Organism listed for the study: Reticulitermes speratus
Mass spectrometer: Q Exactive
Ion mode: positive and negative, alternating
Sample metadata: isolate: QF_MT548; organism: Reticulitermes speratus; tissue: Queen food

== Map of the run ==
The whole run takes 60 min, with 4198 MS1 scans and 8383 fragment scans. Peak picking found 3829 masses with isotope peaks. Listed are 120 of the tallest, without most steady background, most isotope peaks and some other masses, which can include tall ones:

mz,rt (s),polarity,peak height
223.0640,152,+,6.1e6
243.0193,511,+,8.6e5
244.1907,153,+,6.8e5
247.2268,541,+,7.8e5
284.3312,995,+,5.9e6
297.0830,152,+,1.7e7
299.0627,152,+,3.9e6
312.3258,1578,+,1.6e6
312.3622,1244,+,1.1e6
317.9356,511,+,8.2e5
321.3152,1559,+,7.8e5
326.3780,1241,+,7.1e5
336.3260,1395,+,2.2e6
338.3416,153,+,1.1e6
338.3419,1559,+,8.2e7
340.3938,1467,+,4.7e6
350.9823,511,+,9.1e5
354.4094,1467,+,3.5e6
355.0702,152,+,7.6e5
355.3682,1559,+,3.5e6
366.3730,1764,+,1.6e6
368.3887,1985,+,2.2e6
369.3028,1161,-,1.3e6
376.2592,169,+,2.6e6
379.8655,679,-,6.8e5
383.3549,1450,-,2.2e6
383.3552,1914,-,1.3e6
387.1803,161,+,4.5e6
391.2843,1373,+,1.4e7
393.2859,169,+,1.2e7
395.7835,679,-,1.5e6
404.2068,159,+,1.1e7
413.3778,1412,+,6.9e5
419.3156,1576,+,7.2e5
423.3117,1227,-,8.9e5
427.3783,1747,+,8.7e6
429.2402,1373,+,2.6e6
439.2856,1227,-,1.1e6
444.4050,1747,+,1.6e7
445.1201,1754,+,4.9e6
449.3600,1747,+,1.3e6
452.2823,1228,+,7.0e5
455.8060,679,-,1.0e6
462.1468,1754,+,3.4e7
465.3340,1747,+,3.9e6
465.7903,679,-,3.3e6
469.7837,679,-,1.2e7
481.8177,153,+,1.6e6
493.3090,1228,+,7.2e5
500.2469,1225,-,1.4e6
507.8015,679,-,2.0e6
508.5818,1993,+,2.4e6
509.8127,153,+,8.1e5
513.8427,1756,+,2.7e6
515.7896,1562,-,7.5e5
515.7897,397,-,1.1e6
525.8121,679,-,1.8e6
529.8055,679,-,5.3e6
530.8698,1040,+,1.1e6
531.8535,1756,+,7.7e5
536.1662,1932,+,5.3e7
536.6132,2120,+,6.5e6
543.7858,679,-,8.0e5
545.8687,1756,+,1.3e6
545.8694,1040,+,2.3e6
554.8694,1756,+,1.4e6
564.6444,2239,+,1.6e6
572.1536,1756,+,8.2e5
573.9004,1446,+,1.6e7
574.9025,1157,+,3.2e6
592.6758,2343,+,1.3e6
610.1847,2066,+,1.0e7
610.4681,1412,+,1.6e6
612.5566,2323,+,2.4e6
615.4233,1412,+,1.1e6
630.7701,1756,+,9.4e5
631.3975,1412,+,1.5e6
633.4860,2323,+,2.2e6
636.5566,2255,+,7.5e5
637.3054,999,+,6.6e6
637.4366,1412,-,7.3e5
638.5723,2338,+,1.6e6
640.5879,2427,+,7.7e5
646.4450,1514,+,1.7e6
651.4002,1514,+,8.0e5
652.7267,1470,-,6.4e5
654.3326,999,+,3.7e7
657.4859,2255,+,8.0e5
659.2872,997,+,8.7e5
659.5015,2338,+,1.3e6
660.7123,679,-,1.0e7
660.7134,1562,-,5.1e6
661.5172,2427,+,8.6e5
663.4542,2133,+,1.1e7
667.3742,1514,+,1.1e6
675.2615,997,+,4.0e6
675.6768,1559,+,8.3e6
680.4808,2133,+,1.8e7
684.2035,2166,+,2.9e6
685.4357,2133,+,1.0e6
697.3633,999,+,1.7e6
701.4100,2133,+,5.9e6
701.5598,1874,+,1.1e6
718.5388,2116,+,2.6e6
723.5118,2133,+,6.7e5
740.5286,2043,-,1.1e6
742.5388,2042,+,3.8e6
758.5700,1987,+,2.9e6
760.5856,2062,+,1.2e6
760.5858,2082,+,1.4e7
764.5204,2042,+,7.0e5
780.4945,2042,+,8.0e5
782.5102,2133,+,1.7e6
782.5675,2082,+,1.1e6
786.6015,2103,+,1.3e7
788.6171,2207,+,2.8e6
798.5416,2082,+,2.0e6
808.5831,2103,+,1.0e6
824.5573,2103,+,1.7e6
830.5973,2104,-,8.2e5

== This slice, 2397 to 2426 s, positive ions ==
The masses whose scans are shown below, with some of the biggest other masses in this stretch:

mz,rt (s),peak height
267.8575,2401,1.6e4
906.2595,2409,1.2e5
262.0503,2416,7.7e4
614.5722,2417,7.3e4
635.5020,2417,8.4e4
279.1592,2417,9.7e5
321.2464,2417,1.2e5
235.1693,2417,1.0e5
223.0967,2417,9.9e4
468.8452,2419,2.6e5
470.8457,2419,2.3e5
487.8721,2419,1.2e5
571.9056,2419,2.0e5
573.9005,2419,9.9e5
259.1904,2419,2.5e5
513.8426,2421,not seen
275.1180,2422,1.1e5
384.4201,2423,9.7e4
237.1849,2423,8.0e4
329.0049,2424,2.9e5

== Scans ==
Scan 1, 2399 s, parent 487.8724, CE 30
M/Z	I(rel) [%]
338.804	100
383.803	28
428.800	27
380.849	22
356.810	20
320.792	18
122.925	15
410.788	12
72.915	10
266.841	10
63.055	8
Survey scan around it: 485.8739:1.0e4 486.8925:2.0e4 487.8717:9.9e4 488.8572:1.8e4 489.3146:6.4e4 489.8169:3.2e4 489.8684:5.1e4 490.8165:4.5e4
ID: Reads as inorganic or metal-containing ion.

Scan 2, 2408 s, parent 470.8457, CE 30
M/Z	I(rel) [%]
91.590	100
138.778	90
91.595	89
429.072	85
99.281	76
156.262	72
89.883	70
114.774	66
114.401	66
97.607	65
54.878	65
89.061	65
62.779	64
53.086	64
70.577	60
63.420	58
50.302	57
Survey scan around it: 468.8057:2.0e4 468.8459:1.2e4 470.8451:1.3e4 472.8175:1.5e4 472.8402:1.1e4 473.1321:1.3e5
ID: Reads as inorganic or metal-containing ion. A better scan would help confirm this.

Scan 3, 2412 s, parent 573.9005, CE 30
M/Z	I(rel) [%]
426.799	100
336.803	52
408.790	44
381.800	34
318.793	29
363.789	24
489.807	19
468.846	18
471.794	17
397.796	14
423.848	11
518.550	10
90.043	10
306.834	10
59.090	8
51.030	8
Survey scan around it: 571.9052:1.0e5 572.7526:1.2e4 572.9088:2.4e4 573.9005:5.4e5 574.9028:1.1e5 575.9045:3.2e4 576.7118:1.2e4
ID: Reads as inorganic or metal-containing ion.

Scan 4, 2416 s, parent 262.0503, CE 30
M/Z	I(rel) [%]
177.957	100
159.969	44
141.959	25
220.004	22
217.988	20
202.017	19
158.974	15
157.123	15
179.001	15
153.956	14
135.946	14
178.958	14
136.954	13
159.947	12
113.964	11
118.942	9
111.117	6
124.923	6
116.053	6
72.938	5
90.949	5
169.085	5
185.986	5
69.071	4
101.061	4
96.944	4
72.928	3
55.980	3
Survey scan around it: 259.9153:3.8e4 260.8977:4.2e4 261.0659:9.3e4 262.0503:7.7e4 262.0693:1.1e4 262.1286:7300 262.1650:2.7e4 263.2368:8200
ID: Reads as iron adduct ion (FeC9H18O5+).

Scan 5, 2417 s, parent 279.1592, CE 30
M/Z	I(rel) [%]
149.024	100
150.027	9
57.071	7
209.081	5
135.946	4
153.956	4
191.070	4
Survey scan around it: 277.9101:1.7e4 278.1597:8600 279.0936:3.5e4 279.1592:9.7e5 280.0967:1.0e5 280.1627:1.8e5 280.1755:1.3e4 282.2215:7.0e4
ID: [M+H]+ of C16H22O4; a weak lead is Dibutyl phthalate, CCCCOC(=O)c1ccccc1C(=O)OCCCC or something close to it.
Peak formulas, by exact mass: m/z 209.081 C11H13O4+ (loss of C5H10) | m/z 149.024 C8H5O3+ (loss of C8H18O) | m/z 57.071 C4H9+

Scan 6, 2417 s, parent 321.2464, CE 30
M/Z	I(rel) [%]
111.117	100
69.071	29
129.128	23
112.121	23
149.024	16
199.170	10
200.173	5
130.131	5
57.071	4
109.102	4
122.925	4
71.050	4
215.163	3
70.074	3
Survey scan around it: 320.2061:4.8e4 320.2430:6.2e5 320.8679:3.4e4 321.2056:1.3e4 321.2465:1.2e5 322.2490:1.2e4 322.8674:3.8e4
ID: Ion C16H34NO5+, likely [M+NH4]+ of C16H30O5; structure open. What was isolated is the M+1 isotope of that ion.

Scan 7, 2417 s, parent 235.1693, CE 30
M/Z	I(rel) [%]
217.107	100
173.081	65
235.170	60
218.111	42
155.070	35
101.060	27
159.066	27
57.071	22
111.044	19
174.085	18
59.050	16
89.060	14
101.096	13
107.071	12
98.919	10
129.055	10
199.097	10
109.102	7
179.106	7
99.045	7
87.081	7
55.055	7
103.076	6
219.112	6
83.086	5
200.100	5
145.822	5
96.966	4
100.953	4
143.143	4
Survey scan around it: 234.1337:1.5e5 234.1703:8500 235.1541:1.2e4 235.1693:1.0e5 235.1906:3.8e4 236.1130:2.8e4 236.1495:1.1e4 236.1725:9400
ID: Best ion formula, uncertain: C15H23O2+. This spectrum alone may not be enough to confirm it. Some main peaks are unassigned, so the spectrum may be mixed.

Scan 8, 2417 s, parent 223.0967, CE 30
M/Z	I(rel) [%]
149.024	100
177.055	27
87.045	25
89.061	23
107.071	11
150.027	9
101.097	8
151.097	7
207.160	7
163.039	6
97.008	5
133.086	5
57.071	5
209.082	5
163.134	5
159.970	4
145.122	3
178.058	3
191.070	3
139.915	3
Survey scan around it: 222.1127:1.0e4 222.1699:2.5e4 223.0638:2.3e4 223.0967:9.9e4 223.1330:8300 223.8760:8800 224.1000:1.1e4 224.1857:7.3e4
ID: Likely Diethyl phthalate, CCOC(=O)c1ccccc1C(=O)OCC (C12H14O4, [M+H]+). Class: Benzene and substituted derivatives.
Peak formulas, by exact mass: m/z 209.082 C11H13O4+ (loss of CH2) | m/z 177.055 C10H9O3+ (loss of C2H6O) | m/z 163.039 C9H7O3+ (loss of C3H8O) | m/z 149.024 C8H5O3+ (loss of C4H10O) | m/z 107.071 C4H11O3+ (loss of C8H4O) | m/z 89.061 C4H9O2+ (loss of C8H6O2) | m/z 87.045 C4H7O2+ (loss of C8H8O2) | m/z 57.071 C4H9+ (loss of C8H6O4)
Chance of each structure for C12H14O4 [M+H]+: Diethyl phthalate, CCOC(=O)c1ccccc1C(=O)OCC (85%) | none of these (15%)

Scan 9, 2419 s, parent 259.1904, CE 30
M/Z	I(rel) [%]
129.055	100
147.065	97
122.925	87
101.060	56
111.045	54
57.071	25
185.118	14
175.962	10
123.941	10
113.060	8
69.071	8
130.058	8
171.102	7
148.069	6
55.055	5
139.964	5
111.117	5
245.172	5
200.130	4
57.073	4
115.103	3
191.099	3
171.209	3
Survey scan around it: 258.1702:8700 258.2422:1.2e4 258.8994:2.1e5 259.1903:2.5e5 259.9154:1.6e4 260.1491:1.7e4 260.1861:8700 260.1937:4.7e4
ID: Ion C14H27O4+, likely [M+H]+ of C14H26O4; structure open.
Peak formulas, by exact mass: m/z 185.118 C10H17O3+ (loss of C4H10O) | m/z 171.102 C9H15O3+ (loss of C5H12O) | m/z 147.065 C6H11O4+ (loss of C8H16) | m/z 129.055 C6H9O3+ (loss of C8H18O) | m/z 113.060 C6H9O2+ (loss of C8H18O2) | m/z 111.117 C8H15+ (loss of C6H12O4) | m/z 111.045 C6H7O2+ | m/z 101.060 C5H9O2+ (loss of C9H18O2) | m/z 69.071 C5H9+ (loss of C9H18O4) | m/z 57.071 C4H9+ | m/z 55.055 C4H7+

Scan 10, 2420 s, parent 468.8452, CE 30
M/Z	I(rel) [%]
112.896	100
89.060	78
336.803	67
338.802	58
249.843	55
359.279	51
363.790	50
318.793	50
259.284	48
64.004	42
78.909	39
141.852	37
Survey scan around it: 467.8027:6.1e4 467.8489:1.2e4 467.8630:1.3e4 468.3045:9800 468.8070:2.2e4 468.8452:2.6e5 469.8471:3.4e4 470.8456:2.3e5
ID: Reads as inorganic or metal-containing ion.

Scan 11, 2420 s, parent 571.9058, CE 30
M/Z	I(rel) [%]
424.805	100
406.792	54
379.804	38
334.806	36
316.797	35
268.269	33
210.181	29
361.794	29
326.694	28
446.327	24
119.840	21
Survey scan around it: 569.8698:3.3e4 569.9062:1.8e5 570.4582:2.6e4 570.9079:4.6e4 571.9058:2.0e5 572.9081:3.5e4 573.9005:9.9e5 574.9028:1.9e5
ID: Reads as inorganic or metal-containing ion.

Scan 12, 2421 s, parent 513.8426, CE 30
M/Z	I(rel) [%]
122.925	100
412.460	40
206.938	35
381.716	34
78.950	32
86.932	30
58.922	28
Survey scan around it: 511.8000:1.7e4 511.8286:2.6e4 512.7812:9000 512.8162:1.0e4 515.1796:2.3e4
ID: Reads as inorganic or metal-containing ion.

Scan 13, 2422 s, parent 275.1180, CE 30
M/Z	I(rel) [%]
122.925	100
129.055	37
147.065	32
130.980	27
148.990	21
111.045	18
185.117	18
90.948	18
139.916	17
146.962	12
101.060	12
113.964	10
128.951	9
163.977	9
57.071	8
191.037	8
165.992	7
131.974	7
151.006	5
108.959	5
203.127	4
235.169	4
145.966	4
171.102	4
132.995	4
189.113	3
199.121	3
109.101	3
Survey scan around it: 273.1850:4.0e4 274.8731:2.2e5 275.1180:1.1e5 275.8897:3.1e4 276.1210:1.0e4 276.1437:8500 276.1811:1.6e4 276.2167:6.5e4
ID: Reads as iron adduct ion (FeC12H24N2Na+). The spectrum may be mixed.

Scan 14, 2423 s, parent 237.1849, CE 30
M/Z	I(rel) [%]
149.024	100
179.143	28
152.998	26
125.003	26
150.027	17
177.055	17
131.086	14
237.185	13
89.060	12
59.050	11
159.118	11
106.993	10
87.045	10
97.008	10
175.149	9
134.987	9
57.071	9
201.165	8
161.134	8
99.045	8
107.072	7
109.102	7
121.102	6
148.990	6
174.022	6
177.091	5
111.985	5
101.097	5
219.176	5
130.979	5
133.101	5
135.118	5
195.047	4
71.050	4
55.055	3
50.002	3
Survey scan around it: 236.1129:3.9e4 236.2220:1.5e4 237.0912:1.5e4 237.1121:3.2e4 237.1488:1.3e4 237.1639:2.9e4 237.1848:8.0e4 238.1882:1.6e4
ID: Ion C15H25O2+, likely [M+H]+ of C15H24O2; structure open. Some main peaks are unassigned, so the spectrum may be mixed. The spectrum may be mixed.

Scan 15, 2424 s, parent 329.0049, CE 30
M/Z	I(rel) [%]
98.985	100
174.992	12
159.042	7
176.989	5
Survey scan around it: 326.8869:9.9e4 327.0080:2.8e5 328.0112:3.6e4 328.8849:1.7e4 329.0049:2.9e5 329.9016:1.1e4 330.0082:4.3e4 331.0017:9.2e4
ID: Ranked ion formulas (unconfirmed): C6H11N4O8P2+ 0.24.

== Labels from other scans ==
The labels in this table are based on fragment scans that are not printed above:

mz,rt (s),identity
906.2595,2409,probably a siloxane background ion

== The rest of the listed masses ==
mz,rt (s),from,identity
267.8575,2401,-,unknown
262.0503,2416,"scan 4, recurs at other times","probably an iron adduct ion (perhaps background, or a peak's tail)"
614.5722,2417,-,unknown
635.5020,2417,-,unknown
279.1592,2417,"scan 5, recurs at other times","tentatively Dibutyl phthalate or an isomer, C16H22O4 [M+H]+, usually a lab contaminant (perhaps background, or a peak's tail)"
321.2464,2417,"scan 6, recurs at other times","perhaps an isotope peak of C16H34NO5+ (perhaps background, or a peak's tail)"
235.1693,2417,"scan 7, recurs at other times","tentatively C15H23O2+ (the spectrum may be mixed) (perhaps background, or a peak's tail)"
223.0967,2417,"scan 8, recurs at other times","likely Diethyl phthalate, C12H14O4 [M+H]+, usually a lab contaminant (perhaps background, or a peak's tail)"
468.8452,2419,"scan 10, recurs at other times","probably an inorganic or metal-containing ion (perhaps background, or a peak's tail)"
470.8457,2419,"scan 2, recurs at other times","probably an inorganic or metal-containing ion (perhaps background, or a peak's tail)"
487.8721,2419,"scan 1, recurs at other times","probably an inorganic or metal-containing ion (perhaps background, or a peak's tail)"
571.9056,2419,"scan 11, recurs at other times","probably an inorganic or metal-containing ion (perhaps background, or a peak's tail)"
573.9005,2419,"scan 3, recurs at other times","probably an inorganic or metal-containing ion (perhaps background, or a peak's tail)"
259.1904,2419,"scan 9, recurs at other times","probably C14H26O4 [M+H]+ (perhaps background, or a peak's tail)"
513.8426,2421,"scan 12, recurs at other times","probably an inorganic or metal-containing ion (not in the survey scan, so doubtful) (perhaps background, or a peak's tail)"
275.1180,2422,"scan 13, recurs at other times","probably an iron adduct ion (perhaps background, or a peak's tail)"
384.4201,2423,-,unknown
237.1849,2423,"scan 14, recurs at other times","probably C15H24O2 [M+H]+ (the spectrum may be mixed) (perhaps background, or a peak's tail)"
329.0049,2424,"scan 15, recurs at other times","unknown (perhaps background, or a peak's tail)"